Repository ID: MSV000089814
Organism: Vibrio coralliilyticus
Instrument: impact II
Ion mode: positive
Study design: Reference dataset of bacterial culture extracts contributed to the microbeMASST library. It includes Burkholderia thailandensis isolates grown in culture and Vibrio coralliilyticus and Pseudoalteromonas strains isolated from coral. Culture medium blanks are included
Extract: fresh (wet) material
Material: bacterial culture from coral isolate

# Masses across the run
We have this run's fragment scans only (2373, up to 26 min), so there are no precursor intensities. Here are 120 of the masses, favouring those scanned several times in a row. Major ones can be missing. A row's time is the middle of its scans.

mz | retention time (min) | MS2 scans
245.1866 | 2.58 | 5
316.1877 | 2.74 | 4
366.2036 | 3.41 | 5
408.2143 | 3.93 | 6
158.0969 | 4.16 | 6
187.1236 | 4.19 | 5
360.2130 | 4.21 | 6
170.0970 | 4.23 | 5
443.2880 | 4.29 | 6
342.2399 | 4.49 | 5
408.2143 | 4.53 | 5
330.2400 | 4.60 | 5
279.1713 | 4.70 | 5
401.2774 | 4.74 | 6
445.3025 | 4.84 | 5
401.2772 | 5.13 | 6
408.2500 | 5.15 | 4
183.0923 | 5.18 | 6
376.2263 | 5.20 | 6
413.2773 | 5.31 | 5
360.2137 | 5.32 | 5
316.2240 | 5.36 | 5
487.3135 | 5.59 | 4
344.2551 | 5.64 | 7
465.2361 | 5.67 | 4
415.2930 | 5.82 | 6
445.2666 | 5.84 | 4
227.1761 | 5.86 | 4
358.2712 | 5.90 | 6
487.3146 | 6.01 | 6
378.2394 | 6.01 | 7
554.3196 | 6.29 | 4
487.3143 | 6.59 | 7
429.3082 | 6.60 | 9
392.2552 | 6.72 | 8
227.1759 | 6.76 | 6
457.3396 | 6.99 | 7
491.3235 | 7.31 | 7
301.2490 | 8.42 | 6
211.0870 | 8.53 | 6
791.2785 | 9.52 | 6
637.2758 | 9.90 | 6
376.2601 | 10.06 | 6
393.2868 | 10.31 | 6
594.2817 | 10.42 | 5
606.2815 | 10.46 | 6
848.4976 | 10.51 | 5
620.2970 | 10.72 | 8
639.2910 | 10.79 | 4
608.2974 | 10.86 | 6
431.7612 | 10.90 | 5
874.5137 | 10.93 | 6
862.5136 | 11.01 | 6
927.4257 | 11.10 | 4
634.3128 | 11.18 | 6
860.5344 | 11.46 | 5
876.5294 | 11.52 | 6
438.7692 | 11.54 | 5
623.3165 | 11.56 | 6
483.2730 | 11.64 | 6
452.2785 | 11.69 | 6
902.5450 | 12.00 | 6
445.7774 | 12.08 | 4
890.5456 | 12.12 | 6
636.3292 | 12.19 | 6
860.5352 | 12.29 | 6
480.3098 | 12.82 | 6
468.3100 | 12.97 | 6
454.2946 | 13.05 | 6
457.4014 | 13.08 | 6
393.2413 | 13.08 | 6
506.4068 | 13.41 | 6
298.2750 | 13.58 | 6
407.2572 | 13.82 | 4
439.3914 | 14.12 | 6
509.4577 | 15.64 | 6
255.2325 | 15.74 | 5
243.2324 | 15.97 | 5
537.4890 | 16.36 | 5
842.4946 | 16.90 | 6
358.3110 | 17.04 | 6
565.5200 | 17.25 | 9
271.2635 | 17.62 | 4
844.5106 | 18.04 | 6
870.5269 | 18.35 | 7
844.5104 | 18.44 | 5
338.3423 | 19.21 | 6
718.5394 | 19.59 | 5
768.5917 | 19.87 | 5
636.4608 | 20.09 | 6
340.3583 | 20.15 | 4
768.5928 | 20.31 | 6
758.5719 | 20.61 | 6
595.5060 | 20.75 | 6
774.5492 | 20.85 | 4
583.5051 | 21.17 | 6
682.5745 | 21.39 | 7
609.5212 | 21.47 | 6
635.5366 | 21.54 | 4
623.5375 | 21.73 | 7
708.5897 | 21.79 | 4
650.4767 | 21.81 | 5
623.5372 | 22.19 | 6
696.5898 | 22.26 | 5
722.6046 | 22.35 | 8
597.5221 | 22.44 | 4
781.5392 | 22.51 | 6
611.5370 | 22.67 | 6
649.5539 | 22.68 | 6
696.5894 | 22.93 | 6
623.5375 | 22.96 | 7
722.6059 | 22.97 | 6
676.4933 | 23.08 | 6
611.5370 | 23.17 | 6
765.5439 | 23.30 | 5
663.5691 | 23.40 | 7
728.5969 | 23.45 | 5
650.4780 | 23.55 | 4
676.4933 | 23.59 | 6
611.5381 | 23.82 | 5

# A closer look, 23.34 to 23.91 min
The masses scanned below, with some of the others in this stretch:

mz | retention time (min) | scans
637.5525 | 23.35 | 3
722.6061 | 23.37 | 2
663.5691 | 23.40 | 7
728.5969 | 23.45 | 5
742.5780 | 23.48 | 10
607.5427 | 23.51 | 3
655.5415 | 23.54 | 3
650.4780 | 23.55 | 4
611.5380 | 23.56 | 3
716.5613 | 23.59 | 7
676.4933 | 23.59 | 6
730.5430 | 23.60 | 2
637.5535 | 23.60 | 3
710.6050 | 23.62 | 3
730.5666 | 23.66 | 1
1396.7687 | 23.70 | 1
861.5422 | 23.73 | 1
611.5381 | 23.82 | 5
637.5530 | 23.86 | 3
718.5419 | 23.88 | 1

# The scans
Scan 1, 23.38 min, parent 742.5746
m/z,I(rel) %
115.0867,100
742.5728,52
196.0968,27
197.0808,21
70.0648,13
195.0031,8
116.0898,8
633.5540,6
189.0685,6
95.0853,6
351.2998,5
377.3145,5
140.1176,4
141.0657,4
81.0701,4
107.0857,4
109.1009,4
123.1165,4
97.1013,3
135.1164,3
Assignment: Candidate ion formulas, none certain: C44H76N3O6+, score 0.27. Small ions: 115.0867 C5H11N2O+, 95.0853 C7H11+, 70.0648 C4H8N+.

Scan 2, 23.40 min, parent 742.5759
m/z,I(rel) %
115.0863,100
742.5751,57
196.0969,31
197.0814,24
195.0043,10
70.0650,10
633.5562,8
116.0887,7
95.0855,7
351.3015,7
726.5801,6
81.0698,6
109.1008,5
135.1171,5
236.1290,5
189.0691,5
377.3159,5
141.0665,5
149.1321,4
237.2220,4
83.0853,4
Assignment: Small ions: 115.0863 C5H11N2O+, 109.1008 C8H13+, 95.0855 C7H11+, 81.0698 C6H9+, 70.0650 C4H8N+.

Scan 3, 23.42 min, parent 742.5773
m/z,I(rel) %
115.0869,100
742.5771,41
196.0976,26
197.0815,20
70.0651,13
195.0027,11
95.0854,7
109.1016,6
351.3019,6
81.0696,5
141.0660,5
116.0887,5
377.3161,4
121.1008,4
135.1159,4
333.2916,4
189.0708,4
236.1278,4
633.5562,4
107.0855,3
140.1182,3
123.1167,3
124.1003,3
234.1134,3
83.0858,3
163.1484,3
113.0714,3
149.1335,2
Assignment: Small ions: 115.0869 C5H11N2O+, 109.1016 C8H13+, 95.0854 C7H11+, 81.0696 C6H9+, 70.0651 C4H8N+.

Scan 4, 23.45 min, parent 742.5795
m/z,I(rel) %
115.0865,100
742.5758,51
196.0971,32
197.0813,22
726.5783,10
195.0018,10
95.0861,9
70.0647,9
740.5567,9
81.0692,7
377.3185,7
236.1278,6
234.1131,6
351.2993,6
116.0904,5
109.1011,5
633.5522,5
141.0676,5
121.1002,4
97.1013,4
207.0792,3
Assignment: Tentative composition C49H76NO4+. This ion alone may not settle the call.

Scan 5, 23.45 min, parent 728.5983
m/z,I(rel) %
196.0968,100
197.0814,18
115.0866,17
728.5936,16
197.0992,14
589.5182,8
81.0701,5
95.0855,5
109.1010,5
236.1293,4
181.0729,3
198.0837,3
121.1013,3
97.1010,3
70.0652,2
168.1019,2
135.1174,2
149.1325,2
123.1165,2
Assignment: Small ions: 115.0866 C5H11N2O+, 95.0855 C7H11+, 81.0701 C6H9+.

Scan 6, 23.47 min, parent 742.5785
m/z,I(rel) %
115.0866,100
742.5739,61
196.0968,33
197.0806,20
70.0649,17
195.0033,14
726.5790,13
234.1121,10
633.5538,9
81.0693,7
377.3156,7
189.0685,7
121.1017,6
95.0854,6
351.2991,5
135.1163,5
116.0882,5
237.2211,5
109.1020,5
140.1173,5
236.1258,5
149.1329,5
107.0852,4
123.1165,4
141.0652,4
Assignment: Tentative composition C49H76NO4+. This ion alone may not settle the call.

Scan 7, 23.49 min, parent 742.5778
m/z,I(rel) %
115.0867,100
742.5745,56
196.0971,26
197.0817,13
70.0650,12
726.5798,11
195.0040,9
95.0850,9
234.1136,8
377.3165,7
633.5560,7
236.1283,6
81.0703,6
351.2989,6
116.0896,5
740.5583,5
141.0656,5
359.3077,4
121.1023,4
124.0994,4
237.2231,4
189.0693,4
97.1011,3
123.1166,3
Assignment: Tentative composition C49H76NO4+. This ion alone may not settle the call.

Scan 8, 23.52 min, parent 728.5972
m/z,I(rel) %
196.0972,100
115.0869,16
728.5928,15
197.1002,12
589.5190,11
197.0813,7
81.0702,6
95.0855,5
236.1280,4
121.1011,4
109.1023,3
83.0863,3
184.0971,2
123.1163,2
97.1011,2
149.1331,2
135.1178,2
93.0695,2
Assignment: Small ions: 115.0869 C5H11N2O+, 95.0855 C7H11+, 81.0702 C6H9+.

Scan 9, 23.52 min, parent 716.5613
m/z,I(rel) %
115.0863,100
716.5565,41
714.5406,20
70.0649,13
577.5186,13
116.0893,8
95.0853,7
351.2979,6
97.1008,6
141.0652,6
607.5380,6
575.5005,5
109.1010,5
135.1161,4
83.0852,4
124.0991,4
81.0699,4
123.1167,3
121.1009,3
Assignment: Small ions: 141.0652 C6H9N2O2+, 115.0863 C5H11N2O+, 97.1008 C7H13+, 95.0853 C7H11+, 70.0649 C4H8N+.

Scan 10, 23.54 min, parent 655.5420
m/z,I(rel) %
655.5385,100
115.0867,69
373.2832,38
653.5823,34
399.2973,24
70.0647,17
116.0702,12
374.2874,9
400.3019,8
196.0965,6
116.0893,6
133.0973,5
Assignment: Small ions: 133.0973 C5H13N2O2+, 116.0702 C5H10NO2+, 115.0867 C5H11N2O+, 70.0647 C4H8N+.

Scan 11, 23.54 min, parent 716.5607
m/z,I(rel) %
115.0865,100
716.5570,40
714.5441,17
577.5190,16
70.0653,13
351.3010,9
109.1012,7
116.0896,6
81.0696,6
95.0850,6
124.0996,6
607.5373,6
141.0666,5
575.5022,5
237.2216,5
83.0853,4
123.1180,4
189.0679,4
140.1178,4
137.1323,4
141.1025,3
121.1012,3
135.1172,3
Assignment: Small ions: 115.0865 C5H11N2O+, 109.1012 C8H13+, 95.0850 C7H11+, 81.0696 C6H9+, 70.0653 C4H8N+.

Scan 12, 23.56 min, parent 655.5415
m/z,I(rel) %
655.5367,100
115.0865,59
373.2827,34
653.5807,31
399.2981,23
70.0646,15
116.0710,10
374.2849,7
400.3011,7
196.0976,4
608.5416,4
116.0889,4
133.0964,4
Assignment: Small ions: 133.0964 C5H13N2O2+, 116.0710 C5H10NO2+, 115.0865 C5H11N2O+, 70.0646 C4H8N+.

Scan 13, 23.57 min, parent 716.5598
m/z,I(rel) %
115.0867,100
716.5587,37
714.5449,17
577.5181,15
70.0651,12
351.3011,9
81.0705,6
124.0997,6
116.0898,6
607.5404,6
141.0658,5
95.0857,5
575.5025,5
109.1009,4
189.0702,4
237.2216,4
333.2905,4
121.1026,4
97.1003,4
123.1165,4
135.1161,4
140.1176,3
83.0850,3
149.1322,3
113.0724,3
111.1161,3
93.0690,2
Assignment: Candidate ion formulas, none certain: C42H74N3O6+, score 0.09. Small ions: 141.0658 C6H9N2O2+, 115.0867 C5H11N2O+, 70.0651 C4H8N+.

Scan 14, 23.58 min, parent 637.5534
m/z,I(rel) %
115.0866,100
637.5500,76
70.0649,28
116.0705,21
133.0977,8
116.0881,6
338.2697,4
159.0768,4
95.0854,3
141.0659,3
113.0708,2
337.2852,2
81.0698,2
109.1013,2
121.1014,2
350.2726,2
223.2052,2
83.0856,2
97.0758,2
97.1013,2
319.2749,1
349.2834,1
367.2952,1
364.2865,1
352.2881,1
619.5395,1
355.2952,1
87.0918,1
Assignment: Likely formula C38H72N2O5 ([M+H]+, ion C38H73N2O5+). (p = 0.94).
Chance of each structure for C38H72N2O5 [M+H]+:
- CCCCCCCCC=CCCCCCCCC(=O)OC(CCCCCCC)CCCCCCC(=O)NC(CCCN)C(=O)O 0.12
- CCCCCCC=CCCCCCCCC(=O)OC(CCCCCCCC)CCCCCCCC(=O)NC(CCCN)C(=O)O 0.04
- CCCCCCCCC=CCCCCCCCC(=O)OC(CCCCCCCCCCCC)CC(=O)NC(CCCN)C(=O)O (in silico) 0.04
- CCCCCCCCC=CCCCCCCCCCC(=O)OC(CCCCCC)CCCCCC(=O)NC(CCCN)C(=O)O 0.03
- other 0.77

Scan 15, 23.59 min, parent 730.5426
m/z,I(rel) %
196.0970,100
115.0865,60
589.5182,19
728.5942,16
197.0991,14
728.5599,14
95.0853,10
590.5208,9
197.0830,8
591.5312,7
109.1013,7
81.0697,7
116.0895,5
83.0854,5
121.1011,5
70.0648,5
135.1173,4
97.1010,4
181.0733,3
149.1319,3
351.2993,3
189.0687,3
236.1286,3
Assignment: Likely formula C40H76NO8P ([M+H]+, ion C40H77NO8P+). (p = 0.80) Class: Glycerophospholipids.

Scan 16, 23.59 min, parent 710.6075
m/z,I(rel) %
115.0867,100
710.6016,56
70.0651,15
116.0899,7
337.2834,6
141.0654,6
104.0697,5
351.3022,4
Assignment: Tentative composition C41H80N3O6+. (p = 0.60)

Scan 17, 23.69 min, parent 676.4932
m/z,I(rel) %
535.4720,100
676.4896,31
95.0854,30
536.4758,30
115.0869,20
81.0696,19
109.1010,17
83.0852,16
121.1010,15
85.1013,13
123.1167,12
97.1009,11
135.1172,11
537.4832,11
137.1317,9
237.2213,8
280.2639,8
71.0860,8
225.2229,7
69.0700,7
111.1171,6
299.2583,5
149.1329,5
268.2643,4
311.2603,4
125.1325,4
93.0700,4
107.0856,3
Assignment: Level 3: PE 31:1 | C36H70NO8P | [M+H]+. Sum composition; the individual chains are not resolved.

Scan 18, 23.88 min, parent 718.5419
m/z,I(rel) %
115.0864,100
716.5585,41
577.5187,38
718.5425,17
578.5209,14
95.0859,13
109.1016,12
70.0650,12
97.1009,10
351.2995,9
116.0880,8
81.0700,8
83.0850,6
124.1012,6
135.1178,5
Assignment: Level 3: PE 34:1 | C39H76NO8P | [M+H]+. Sum composition; the individual chains are not resolved.

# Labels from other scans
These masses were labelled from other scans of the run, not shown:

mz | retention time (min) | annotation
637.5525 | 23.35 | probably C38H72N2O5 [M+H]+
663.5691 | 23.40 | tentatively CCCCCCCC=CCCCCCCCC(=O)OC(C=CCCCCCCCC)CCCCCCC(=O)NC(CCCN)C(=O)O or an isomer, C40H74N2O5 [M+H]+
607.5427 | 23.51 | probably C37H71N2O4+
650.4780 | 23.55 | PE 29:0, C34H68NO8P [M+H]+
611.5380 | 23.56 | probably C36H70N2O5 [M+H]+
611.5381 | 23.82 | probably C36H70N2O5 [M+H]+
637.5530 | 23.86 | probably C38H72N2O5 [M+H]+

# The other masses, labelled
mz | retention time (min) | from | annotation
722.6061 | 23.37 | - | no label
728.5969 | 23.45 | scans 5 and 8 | no label
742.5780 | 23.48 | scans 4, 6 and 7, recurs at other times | tentatively C49H76NO4+ (perhaps background, or a peak's tail)
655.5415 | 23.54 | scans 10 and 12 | no label
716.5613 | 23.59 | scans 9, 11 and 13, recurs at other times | no label (perhaps background, or a peak's tail)
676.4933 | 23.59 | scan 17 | PE 31:1, C36H70NO8P [M+H]+
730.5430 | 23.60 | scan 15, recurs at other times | probably C40H76NO8P [M+H]+ (perhaps background, or a peak's tail)
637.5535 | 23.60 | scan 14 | probably C38H72N2O5 [M+H]+
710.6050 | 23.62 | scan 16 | tentatively C41H80N3O6+
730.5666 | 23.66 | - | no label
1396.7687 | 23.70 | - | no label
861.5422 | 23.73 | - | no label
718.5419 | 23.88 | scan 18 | PE 34:1, C39H76NO8P [M+H]+